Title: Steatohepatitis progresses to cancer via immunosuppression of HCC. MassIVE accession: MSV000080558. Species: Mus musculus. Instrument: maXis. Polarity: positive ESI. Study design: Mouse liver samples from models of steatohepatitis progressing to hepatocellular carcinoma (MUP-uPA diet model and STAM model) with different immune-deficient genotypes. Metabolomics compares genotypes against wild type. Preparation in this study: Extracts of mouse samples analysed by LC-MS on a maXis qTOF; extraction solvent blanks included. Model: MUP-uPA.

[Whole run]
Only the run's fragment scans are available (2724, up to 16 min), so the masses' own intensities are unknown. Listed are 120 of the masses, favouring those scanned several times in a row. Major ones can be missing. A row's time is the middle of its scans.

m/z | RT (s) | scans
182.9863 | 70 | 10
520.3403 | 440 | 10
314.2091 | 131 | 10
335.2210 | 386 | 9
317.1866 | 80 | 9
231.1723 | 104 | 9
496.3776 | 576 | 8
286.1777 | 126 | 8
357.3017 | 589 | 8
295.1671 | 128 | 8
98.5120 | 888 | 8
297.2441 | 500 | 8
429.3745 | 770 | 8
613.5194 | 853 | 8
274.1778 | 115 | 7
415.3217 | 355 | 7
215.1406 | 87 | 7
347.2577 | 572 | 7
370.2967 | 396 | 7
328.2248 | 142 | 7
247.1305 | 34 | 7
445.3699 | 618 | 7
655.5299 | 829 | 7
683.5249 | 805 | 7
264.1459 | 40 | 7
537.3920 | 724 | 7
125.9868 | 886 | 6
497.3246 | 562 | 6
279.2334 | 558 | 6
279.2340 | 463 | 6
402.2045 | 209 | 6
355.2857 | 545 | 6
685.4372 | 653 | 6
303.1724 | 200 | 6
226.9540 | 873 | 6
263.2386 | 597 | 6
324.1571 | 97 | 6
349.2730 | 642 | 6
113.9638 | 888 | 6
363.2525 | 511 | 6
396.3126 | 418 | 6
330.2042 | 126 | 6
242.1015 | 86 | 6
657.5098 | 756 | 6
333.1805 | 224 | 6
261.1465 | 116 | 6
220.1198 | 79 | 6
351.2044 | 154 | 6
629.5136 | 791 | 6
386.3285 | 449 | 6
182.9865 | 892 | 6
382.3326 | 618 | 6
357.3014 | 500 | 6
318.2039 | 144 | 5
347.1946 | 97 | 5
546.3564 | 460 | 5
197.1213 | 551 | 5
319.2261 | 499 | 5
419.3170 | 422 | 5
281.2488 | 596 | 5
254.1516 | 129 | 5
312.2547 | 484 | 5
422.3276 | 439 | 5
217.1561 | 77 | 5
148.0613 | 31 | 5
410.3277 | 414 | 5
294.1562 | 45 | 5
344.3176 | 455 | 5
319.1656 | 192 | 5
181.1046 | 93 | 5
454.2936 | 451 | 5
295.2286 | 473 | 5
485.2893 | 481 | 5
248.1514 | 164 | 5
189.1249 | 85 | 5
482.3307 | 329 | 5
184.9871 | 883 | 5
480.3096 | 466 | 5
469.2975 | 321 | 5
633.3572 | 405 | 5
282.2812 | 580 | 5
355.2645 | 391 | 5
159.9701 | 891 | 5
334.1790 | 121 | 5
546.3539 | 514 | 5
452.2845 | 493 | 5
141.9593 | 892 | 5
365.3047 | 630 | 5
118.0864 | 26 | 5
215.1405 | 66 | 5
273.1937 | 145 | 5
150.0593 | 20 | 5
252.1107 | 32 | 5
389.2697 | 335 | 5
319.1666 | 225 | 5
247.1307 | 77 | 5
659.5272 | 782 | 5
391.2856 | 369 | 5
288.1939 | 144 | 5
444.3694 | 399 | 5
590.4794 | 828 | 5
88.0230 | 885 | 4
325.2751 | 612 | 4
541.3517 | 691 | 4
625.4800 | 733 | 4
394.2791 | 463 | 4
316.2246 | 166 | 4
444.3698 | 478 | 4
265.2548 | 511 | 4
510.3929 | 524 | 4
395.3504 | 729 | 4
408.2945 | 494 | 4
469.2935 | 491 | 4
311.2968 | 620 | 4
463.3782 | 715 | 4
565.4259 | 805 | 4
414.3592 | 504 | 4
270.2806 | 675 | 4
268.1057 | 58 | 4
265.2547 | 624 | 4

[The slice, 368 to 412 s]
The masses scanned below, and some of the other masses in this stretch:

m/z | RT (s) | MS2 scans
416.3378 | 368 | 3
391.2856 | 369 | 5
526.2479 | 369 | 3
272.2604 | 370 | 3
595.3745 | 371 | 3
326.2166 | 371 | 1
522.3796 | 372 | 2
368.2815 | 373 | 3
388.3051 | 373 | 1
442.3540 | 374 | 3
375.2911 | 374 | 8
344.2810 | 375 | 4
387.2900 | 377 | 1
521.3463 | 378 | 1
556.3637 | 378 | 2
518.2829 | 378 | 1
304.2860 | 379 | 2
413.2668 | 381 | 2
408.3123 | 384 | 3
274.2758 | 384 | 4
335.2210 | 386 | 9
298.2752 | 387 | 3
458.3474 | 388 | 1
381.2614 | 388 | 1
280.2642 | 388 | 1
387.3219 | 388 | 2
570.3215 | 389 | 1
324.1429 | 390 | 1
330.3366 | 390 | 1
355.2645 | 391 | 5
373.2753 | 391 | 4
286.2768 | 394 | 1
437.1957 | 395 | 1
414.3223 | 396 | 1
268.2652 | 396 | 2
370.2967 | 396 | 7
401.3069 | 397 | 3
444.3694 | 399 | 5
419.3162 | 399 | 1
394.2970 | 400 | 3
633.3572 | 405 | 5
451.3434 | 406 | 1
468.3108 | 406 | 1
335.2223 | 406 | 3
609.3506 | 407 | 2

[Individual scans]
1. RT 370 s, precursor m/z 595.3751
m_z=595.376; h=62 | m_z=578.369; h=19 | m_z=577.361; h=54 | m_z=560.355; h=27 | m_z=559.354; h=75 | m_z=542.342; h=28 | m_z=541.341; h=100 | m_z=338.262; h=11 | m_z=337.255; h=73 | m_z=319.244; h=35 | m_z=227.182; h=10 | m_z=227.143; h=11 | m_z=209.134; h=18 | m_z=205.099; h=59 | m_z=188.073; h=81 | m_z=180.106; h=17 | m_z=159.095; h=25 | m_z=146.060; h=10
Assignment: C35H50N2O6, [M+H]+: Trp-CA or an isomer (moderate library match). CC(CCC(=O)NC(Cc1c[nH]c2ccccc12)C(=O)O)C1CCC2C3C(O)CC4CC(O)CCC4(C)C3CC(O)C12C The spectrum does not separate it from Trp-bMCA (CC(CCC(=O)NC(Cc1c[nH]c2ccccc12)C(=O)O)C1CCC2C3C(O)C(O)C4CC(O)CCC4(C)C3CCC12C).
Assigned peaks:
- 146.060 C9H8NO+
- 188.073 C11H10NO2+
- 205.099 C11H13N2O2+
- 209.134 C16H17+
- 227.143 C16H19O+
- 227.182 C17H23+
- 319.244 C24H31+
- 337.255 C24H33O+
- 541.341 C35H45N2O3+ loss of 3 H2O
- 559.354 C35H47N2O4+ loss of 2 H2O
- 595.376 C35H51N2O6+ (precursor)

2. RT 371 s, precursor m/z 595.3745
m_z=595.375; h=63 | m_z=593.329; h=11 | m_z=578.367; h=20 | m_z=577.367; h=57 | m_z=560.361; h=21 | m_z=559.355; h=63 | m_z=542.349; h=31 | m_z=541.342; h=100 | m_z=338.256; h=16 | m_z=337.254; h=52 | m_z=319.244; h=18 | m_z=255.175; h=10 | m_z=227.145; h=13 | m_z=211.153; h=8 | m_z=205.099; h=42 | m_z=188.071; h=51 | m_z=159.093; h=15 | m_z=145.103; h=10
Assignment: Level 3: C35H50N2O6 | [M+H]+ | Trp-CA or isomer | CC(CCC(=O)NC(Cc1c[nH]c2ccccc12)C(=O)O)C1CCC2C3C(O)CC4CC(O)CCC4(C)C3CC(O)C12C.
Assigned peaks:
- 145.103 C11H13+
- 159.093 C10H11N2+
- 188.071 C11H10NO2+
- 205.099 C11H13N2O2+
- 227.145 C16H19O+
- 255.175 C18H23O+
- 319.244 C24H31+
- 337.254 C24H33O+
- 541.342 C35H45N2O3+ loss of 3 H2O
- 559.355 C35H47N2O4+ loss of 2 H2O
- 595.375 C35H51N2O6+ (precursor)

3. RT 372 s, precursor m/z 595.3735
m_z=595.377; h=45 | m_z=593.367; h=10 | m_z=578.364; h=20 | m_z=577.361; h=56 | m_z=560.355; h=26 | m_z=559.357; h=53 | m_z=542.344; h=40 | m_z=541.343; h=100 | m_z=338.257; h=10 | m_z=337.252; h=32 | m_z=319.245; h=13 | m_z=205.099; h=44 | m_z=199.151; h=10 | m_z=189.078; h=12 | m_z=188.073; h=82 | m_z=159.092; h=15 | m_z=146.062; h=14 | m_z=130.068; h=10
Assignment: C35H50N2O6, [M+H]+: Trp-CA or an isomer (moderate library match). CC(CCC(=O)NC(Cc1c[nH]c2ccccc12)C(=O)O)C1CCC2C3C(O)CC4CC(O)CCC4(C)C3CC(O)C12C Could also be Trp-bMCA (CC(CCC(=O)NC(Cc1c[nH]c2ccccc12)C(=O)O)C1CCC2C3C(O)C(O)C4CC(O)CCC4(C)C3CCC12C).
Assigned peaks:
- 146.062 C9H8NO+
- 159.092 C10H11N2+
- 188.073 C11H10NO2+
- 205.099 C11H13N2O2+
- 319.245 C24H31+
- 541.343 C35H45N2O3+ loss of 3 H2O
- 559.357 C35H47N2O4+ loss of 2 H2O
- 595.377 C35H51N2O6+ (precursor)

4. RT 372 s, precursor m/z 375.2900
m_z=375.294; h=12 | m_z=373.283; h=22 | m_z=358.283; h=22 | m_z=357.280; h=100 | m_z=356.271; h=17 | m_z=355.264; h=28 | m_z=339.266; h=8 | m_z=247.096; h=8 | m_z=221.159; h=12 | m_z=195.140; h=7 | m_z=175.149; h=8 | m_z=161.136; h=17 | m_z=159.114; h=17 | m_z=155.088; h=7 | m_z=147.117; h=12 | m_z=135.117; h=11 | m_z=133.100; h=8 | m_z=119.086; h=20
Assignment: The ion is C24H39O3+. Class: Steroids and steroid derivatives.
Assigned peaks:
- 119.086 C9H11+
- 133.100 C10H13+
- 135.117 C10H15+
- 147.117 C11H15+
- 155.088 C12H11+
- 175.149 C13H19+
- 195.140 C12H19O2+
- 339.266 C24H35O+ loss of 2 H2O
- 357.280 C24H37O2+ loss of H2O
- 375.294 C24H39O3+ (precursor)

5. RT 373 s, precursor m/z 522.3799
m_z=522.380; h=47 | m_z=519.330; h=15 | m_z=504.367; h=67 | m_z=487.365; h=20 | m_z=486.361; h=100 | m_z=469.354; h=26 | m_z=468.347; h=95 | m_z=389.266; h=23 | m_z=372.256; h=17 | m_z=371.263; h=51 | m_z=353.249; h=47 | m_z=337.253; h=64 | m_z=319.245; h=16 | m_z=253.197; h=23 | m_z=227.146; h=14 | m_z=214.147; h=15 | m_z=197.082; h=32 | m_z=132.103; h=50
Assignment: The ion is C30H52NO6+. Class: Steroids and steroid derivatives.
Assigned peaks:
- 132.103 C6H14NO2+
- 197.082 C10H13O4+
- 227.146 C16H19O+
- 253.197 C19H25+
- 389.266 C24H37O4+
- 468.347 C30H46NO3+ loss of 3 H2O
- 469.354 C27H49O6+ loss of C3H3N
- 486.361 C30H48NO4+ loss of 2 H2O
- 504.367 C30H50NO5+ loss of H2O
- 522.380 C30H52NO6+ (precursor)
Structure candidates for C30H51NO6 [M+H]+, most likely first:
- COC(=O)C(NC(=O)CCC(C)C1CCC2C3C(O)CC4CC(O)CCC4(C)C3CC(O)C12C)C(C)C 19%
- CC(CCC(=O)NCCCCCC(=O)O)C1CCC2C3C(O)CC4CC(O)CCC4(C)C3CC(O)C12C 18%
- CCC(C)C(NC(=O)CCC(C)C1CCC2C3CC(O)C4CC(O)CCC4(C)C3CC(O)C12C)C(=O)O 4%
- CC(CCC(=O)NCC(=O)OC(C)(C)C)C1CCC2C3C(O)CC4CC(O)CCC4(C)C3CC(O)C12C 4%
- CC(C)CC(NC(=O)CCC(C)C1CCC2C3C(O)C(O)C4CC(O)CCC4(C)C3CCC12C)C(=O)O (in silico) 3%
- not listed 52%

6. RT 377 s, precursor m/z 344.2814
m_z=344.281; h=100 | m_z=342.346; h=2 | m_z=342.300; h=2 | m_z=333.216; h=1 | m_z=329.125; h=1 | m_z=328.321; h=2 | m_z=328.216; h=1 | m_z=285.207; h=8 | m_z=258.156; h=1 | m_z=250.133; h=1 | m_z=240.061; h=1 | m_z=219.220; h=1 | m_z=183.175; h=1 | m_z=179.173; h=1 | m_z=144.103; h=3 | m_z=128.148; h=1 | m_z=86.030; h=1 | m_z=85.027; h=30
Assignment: The ion is C19H38NO4+. Class: Fatty Acyls.
Assigned peaks:
- 85.027 C4H5O2+
- 144.103 C7H14NO2+
- 183.175 C12H23O+
- 285.207 C16H29O4+ loss of C3H9N
- 344.281 C19H38NO4+ (precursor)

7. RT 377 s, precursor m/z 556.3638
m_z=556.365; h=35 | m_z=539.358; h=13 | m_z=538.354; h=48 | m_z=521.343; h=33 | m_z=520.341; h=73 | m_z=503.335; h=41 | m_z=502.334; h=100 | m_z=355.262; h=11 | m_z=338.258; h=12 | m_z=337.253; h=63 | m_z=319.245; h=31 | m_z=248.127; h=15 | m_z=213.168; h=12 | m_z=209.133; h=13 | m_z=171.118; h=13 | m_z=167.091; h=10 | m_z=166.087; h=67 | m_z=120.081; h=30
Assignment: [M+H]+ of C33H49NO6. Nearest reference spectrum Phe-CA, CC(CCC(=O)NC(Cc1ccccc1)C(=O)O)C1CCC2C3C(O)CC4CC(O)CCC4(C)C3CC(O)C12C; the fit is partial, so an isomer is as likely. Could also be Phe-gMCA (CC(CCC(=O)NC(Cc1ccccc1)C(=O)O)C1CCC2C3C(O)C(O)C4CC(O)CCC4(C)C3CCC12C).
Assigned peaks:
- 120.081 C8H10N+
- 166.087 C9H12NO2+
- 171.118 C13H15+
- 209.133 C16H17+
- 248.127 C14H18NO3+
- 319.245 C24H31+
- 337.253 C24H33O+
- 355.262 C24H35O2+
- 502.334 C33H44NO3+ loss of 3 H2O
- 520.341 C33H46NO4+ loss of 2 H2O

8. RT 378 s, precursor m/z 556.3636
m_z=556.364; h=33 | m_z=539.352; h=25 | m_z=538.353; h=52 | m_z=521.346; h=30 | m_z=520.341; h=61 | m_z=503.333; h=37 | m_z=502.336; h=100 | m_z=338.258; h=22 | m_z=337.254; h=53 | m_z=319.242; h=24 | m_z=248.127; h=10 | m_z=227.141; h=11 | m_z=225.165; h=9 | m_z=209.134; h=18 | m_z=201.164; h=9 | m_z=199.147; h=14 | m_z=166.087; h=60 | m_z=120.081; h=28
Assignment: Formula C33H49NO6, ion [M+H]+. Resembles Phe-CA (CC(CCC(=O)NC(Cc1ccccc1)C(=O)O)C1CCC2C3C(O)CC4CC(O)CCC4(C)C3CC(O)C12C) but not peak for peak; possibly an isomer.
Assigned peaks:
- 120.081 C8H10N+
- 166.087 C9H12NO2+
- 199.147 C15H19+
- 201.164 C15H21+
- 209.134 C16H17+
- 225.165 C17H21+
- 248.127 C14H18NO3+
- 319.242 C24H31+
- 337.254 C24H33O+
- 502.336 C33H44NO3+ loss of 3 H2O
- 503.333 C30H47O6+ loss of C3H3N
- 520.341 C33H46NO4+ loss of 2 H2O
- 556.364 C33H50NO6+ (precursor)

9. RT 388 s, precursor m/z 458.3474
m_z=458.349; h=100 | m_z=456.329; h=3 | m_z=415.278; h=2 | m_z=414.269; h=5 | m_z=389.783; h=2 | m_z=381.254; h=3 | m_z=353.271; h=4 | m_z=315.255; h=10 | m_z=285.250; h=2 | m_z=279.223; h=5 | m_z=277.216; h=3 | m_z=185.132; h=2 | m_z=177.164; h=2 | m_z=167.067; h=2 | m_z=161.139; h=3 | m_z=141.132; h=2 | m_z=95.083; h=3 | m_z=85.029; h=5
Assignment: acylcarnitine; CAR 18:1;O2; C25H47NO6; [M+H]+.
Assigned peaks:
- 85.029 C4H5O2+
- 177.164 C13H21+
- 185.132 C14H17+
- 315.255 C18H35O4+
- 353.271 C21H37O4+
- 458.349 C25H48NO6+ (precursor)

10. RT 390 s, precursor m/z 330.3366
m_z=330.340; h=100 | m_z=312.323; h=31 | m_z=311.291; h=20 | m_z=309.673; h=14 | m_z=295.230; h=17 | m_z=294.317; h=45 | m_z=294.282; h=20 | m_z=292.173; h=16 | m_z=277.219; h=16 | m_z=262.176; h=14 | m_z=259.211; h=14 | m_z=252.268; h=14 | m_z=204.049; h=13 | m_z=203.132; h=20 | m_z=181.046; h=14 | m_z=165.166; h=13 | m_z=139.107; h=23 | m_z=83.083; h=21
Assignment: Best ion formula, uncertain: C20H44NO2+. A better scan would help confirm this. Some main peaks are unassigned, so the spectrum may be mixed.

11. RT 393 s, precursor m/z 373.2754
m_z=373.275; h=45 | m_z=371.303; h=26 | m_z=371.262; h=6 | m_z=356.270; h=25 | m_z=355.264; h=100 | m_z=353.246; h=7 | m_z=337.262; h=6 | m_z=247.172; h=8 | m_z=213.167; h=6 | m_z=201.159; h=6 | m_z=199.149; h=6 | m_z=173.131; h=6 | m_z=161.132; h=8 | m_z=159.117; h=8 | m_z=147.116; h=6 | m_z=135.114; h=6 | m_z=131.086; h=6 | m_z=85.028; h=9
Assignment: The ion is C24H37O3+. Class: Steroids and steroid derivatives.
Assigned peaks:
- 85.028 C4H5O2+
- 131.086 C10H11+
- 147.116 C11H15+
- 159.117 C12H15+
- 161.132 C12H17+
- 199.149 C15H19+
- 213.167 C16H21+
- 247.172 C16H23O2+
- 355.264 C24H35O2+ loss of H2O
- 373.275 C24H37O3+ (precursor)

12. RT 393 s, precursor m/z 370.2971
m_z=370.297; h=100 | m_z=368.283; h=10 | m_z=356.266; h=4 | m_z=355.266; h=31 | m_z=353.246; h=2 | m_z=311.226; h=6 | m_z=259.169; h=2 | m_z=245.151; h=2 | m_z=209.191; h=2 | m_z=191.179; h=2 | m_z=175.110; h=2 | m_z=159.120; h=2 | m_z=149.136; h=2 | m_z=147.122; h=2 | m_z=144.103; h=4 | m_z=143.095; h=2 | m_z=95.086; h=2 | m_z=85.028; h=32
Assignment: acylcarnitine; CAR 14:1; C21H39NO4; [M+H]+. Double-bond position and branching are not determined.
Assigned peaks:
- 85.028 C4H5O2+
- 95.086 C7H11+
- 144.103 C7H14NO2+
- 175.110 C12H15O+
- 191.179 C14H23+
- 209.191 C14H25O+
- 311.226 C18H31O4+ loss of C3H9N
- 370.297 C21H40NO4+ (precursor)

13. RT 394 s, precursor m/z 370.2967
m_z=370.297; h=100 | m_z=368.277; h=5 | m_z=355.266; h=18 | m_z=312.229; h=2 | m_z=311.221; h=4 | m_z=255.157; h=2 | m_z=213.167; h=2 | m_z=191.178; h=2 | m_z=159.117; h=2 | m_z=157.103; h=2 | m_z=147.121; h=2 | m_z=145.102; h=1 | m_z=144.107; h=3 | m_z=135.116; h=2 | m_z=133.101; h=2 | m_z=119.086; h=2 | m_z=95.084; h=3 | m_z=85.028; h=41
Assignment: The ion is C21H40NO4+.
Assigned peaks:
- 85.028 C4H5O2+
- 119.086 C9H11+
- 133.101 C10H13+
- 135.116 C10H15+
- 157.103 C12H13+
- 159.117 C12H15+
- 311.221 C18H31O4+ loss of C3H9N
- 370.297 C21H40NO4+ (precursor)

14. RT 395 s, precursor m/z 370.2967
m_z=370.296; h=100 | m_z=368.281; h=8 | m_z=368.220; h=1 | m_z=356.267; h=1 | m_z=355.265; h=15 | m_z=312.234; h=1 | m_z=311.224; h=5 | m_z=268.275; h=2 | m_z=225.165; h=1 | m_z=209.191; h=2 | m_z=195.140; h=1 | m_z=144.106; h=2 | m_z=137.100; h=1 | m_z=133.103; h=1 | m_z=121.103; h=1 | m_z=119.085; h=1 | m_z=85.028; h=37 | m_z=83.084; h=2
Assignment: The ion is C21H40NO4+.
Assigned peaks:
- 83.084 C6H11+
- 85.028 C4H5O2+
- 121.103 C9H13+
- 209.191 C14H25O+
- 311.224 C18H31O4+ loss of C3H9N
- 370.296 C21H40NO4+ (precursor)

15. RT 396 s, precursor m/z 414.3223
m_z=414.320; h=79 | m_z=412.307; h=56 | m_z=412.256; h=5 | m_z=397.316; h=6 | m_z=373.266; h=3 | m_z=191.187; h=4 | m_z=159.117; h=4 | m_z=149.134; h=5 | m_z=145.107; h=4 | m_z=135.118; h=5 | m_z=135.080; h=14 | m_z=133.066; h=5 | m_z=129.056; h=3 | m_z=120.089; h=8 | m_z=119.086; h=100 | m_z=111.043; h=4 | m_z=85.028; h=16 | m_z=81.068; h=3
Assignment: Best ion formula, uncertain: C23H44NO5+.
Assigned peaks:
- 85.028 C4H5O2+
- 119.086 C9H11+
- 133.066 C9H9O+
- 135.080 C9H11O+
- 135.118 C10H15+
- 149.134 C11H17+
- 414.320 C23H44NO5+ (precursor)

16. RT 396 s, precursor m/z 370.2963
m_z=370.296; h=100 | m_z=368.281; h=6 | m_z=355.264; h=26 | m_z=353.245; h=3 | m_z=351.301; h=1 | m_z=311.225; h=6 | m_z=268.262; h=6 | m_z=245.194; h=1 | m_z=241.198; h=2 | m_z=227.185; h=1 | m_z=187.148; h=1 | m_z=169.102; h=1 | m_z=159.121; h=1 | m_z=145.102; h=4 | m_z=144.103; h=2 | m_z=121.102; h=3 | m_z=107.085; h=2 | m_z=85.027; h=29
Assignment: CAR 14:1, C21H39NO4, [M+H]+; acylcarnitine by its class-specific fragments.
Assigned peaks:
- 85.027 C4H5O2+
- 107.085 C8H11+
- 121.102 C9H13+
- 144.103 C7H14NO2+
- 145.102 C11H13+
- 169.102 C13H13+
- 187.148 C14H19+
- 241.198 C18H25+
- 268.262 C17H34NO+
- 311.225 C18H31O4+ loss of C3H9N
- 370.296 C21H40NO4+ (precursor)

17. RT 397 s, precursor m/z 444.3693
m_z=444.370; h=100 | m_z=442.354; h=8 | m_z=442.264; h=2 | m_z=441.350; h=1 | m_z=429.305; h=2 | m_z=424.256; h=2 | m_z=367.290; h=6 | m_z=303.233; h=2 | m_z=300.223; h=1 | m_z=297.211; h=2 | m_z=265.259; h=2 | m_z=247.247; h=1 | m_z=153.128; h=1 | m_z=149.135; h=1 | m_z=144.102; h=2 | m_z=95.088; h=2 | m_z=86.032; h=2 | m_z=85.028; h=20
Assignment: Lipid: CAR 18:0;O (C25H49NO5, [M+H]+).
Assigned peaks:
- 85.028 C4H5O2+
- 144.102 C7H14NO2+
- 149.135 C11H17+
- 153.128 C10H17O+
- 367.290 C22H39O4+
- 444.370 C25H50NO5+ (precursor)

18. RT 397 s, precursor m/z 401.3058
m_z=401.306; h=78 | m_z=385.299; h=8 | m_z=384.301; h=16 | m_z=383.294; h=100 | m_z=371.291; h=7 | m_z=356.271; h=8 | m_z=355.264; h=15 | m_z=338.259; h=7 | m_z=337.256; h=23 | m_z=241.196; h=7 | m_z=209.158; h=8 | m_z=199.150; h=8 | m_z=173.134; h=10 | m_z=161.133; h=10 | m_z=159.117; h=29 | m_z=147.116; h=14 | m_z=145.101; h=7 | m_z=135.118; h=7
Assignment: The ion is C26H41O3+. Class: Steroids and steroid derivatives.
Assigned peaks:
- 135.118 C10H15+
- 145.101 C11H13+
- 147.116 C11H15+
- 159.117 C12H15+
- 161.133 C12H17+
- 173.134 C13H17+
- 199.150 C15H19+
- 241.196 C18H25+
- 337.256 C24H33O+
- 355.264 C24H35O2+ loss of C2H6O
- 383.294 C26H39O2+ loss of H2O
- 401.306 C26H41O3+ (precursor)

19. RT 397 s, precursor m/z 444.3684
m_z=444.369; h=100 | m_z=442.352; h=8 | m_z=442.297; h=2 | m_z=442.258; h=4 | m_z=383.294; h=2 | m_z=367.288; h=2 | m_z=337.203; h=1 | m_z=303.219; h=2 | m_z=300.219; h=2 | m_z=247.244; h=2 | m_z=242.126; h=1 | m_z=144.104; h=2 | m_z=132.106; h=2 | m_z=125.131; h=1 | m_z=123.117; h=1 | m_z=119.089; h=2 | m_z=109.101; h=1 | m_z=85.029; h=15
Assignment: acylcarnitine; CAR 18:0;O; C25H49NO5; [M+H]+.
Assigned peaks:
- 85.029 C4H5O2+
- 109.101 C8H13+
- 123.117 C9H15+
- 125.131 C9H17+
- 144.104 C7H14NO2+
- 300.219 C16H30NO4+
- 303.219 C16H31O5+
- 367.288 C22H39O4+
- 444.369 C25H50NO5+ (precursor)

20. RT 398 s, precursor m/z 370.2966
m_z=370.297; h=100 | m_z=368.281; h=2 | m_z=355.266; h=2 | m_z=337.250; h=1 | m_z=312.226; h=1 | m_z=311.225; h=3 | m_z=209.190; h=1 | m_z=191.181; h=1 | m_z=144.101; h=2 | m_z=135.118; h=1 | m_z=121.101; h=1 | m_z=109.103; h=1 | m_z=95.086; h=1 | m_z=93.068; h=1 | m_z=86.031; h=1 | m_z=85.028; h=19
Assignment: Level 3: CAR 14:1 | C21H39NO4 | [M+H]+.
Assigned peaks:
- 85.028 C4H5O2+
- 135.118 C10H15+
- 144.101 C7H14NO2+
- 191.181 C14H23+
- 209.190 C14H25O+
- 311.225 C18H31O4+ loss of C3H9N
- 370.297 C21H40NO4+ (precursor)

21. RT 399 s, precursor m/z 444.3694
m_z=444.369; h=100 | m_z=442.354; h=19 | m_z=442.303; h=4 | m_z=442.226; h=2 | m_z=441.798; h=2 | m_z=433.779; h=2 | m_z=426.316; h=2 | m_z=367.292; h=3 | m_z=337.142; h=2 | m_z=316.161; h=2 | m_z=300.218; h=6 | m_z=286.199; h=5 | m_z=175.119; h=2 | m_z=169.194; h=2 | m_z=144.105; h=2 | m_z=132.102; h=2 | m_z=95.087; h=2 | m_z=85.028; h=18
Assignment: Best ion formula, uncertain: C25H50NO5+.
Assigned peaks:
- 85.028 C4H5O2+
- 95.087 C7H11+
- 132.102 C6H14NO2+
- 169.194 C12H25+
- 286.199 C15H28NO4+
- 300.218 C16H30NO4+
- 444.369 C25H50NO5+ (precursor)

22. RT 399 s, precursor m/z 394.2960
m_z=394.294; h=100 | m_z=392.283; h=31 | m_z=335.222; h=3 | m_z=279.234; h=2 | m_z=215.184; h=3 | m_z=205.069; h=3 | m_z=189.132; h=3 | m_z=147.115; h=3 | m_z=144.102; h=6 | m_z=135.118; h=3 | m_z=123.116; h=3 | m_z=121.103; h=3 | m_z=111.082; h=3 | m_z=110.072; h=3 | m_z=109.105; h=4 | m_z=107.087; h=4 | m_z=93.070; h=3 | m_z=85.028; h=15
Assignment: Level 3: CAR 16:3 | C23H39NO4 | [M+H]+.
Assigned peaks:
- 85.028 C4H5O2+
- 93.070 C7H9+
- 107.087 C8H11+
- 111.082 C7H11O+
- 121.103 C9H13+
- 123.116 C9H15+
- 135.118 C10H15+
- 144.102 C7H14NO2+
- 147.115 C11H15+
- 279.234 C18H31O2+
- 335.222 C20H31O4+ loss of C3H9N
- 394.294 C23H40NO4+ (precursor)

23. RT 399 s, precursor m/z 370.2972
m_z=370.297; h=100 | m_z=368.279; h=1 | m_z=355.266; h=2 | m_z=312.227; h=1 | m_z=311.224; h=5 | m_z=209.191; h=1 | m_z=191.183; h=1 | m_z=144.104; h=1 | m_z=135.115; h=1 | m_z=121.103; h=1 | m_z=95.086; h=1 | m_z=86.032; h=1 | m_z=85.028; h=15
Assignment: CAR 14:1, C21H39NO4, [M+H]+; acylcarnitine by its class-specific fragments.
Assigned peaks:
- 85.028 C4H5O2+
- 121.103 C9H13+
- 144.104 C7H14NO2+
- 209.191 C14H25O+
- 311.224 C18H31O4+ loss of C3H9N
- 370.297 C21H40NO4+ (precursor)

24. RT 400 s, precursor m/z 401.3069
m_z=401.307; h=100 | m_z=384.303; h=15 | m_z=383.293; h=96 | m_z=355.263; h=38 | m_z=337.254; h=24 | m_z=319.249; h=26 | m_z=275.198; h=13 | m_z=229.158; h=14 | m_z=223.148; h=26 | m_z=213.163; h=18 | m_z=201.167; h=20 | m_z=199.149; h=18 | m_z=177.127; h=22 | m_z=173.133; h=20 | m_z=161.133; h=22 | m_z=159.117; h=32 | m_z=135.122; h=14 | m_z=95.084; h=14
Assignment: The ion is C26H41O3+. Class: Steroids and steroid derivatives.
Assigned peaks:
- 95.084 C7H11+
- 159.117 C12H15+
- 161.133 C12H17+
- 173.133 C13H17+
- 177.127 C12H17O+
- 199.149 C15H19+
- 213.163 C16H21+
- 229.158 C16H21O+
- 275.198 C18H27O2+
- 337.254 C24H33O+
- 355.263 C24H35O2+ loss of C2H6O
- 383.293 C26H39O2+ loss of H2O
- 401.307 C26H41O3+ (precursor)

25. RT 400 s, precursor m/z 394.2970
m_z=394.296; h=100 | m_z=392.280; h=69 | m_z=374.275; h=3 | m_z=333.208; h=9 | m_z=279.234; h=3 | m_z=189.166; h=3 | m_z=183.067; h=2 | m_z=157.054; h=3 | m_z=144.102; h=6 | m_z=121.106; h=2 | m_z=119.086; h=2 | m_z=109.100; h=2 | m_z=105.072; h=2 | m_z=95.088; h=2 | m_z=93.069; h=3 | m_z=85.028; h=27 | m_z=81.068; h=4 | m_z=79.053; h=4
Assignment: The ion is C23H40NO4+.

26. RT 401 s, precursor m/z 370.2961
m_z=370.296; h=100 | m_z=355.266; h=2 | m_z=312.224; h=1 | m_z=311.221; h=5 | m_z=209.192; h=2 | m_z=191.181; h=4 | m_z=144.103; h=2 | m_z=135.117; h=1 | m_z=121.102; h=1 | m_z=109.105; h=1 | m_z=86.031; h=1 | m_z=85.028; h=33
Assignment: Lipid: CAR 14:1 (C21H39NO4, [M+H]+).
Assigned peaks:
- 85.028 C4H5O2+
- 135.117 C10H15+
- 144.103 C7H14NO2+
- 191.181 C14H23+
- 209.192 C14H25O+
- 311.221 C18H31O4+ loss of C3H9N
- 370.296 C21H40NO4+ (precursor)

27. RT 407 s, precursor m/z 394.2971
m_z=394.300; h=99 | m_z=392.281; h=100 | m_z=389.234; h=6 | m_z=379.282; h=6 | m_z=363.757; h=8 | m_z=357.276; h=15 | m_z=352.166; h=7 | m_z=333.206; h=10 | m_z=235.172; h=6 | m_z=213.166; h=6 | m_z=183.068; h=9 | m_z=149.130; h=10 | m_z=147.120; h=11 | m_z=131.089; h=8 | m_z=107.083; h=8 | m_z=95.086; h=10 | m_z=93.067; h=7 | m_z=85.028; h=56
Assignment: Best ion formula, uncertain: C23H40NO4+.

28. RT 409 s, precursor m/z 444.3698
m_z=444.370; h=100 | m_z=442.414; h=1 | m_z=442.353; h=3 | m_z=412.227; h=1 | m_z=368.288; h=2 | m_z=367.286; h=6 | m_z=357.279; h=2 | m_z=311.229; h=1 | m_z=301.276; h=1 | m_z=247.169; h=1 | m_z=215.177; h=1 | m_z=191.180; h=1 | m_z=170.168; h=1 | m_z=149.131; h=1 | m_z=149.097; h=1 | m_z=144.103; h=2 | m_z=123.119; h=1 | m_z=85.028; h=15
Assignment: Level 3: CAR 18:0;O | C25H49NO5 | [M+H]+.
Assigned peaks:
- 85.028 C4H5O2+
- 123.119 C9H15+
- 144.103 C7H14NO2+
- 149.097 C10H13O+
- 191.180 C14H23+
- 367.286 C22H39O4+
- 444.370 C25H50NO5+ (precursor)

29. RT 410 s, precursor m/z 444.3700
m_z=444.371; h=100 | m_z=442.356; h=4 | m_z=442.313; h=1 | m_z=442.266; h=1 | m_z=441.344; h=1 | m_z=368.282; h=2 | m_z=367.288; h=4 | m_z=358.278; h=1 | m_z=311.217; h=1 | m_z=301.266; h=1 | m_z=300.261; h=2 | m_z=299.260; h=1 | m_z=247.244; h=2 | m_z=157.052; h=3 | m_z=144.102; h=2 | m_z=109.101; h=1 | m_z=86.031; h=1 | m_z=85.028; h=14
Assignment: Level 3: CAR 18:0;O | C25H49NO5 | [M+H]+.
Assigned peaks:
- 85.028 C4H5O2+
- 109.101 C8H13+
- 144.102 C7H14NO2+
- 157.052 C7H9O4+
- 299.260 C18H35O3+
- 367.288 C22H39O4+
- 444.371 C25H50NO5+ (precursor)

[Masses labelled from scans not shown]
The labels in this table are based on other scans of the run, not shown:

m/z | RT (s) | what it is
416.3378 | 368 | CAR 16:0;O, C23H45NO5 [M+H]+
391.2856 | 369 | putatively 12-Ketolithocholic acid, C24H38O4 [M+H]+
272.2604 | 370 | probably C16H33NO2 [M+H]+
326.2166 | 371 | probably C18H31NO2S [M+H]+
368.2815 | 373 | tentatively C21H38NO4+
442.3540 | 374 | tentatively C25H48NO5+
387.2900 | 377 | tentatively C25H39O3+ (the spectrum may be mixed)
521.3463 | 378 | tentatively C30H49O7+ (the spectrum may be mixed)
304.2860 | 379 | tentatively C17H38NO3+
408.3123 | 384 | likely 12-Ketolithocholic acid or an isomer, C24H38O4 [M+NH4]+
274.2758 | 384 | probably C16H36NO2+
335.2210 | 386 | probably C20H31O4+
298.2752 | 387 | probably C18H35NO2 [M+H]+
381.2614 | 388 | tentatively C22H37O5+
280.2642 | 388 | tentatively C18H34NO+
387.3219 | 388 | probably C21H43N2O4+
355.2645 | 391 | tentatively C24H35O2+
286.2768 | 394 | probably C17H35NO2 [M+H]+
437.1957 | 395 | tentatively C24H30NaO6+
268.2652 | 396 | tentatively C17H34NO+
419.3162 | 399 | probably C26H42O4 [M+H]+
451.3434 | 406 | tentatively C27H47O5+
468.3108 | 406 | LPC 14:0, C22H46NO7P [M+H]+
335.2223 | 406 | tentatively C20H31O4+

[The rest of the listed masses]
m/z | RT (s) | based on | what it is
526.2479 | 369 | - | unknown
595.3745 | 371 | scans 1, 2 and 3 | tentatively Trp-CA or an isomer, C35H50N2O6 [M+H]+
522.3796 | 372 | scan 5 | C30H52NO6+
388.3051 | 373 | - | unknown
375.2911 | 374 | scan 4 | C24H39O3+
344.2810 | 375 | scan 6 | C19H38NO4+
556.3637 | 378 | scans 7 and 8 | tentatively Phe-CA or an isomer, C33H49NO6 [M+H]+
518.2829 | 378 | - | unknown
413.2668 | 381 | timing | probably [M+Na]+ of the molecule that gives 408.3123 (likely 12-Ketolithocholic acid or an isomer)
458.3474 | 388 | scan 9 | CAR 18:1;O2, C25H47NO6 [M+H]+
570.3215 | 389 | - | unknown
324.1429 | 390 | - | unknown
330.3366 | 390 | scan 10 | tentatively C20H44NO2+ (the spectrum may be mixed)
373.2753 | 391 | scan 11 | C24H37O3+
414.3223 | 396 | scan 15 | tentatively C23H44NO5+
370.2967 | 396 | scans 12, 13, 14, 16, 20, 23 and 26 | CAR 14:1, C21H39NO4 [M+H]+
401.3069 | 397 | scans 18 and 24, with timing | probably [M+H-H2O]+ of the molecule that gives 419.3162 (C26H42O4)
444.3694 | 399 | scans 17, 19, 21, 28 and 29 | CAR 18:0;O, C25H49NO5 [M+H]+
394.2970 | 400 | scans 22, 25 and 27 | CAR 16:3, C23H39NO4 [M+H]+
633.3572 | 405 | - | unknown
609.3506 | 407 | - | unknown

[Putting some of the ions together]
- At 384 s, 2 masses probably come from one molecule, likely 12-Ketolithocholic acid or an isomer (C24H38O4): 408.3123 [M+NH4]+ and 413.2668 [M+Na]+.
- At 399 s, 2 masses probably come from one molecule, C26H42O4: 419.3162 [M+H]+ and 401.3069 [M+H-H2O]+.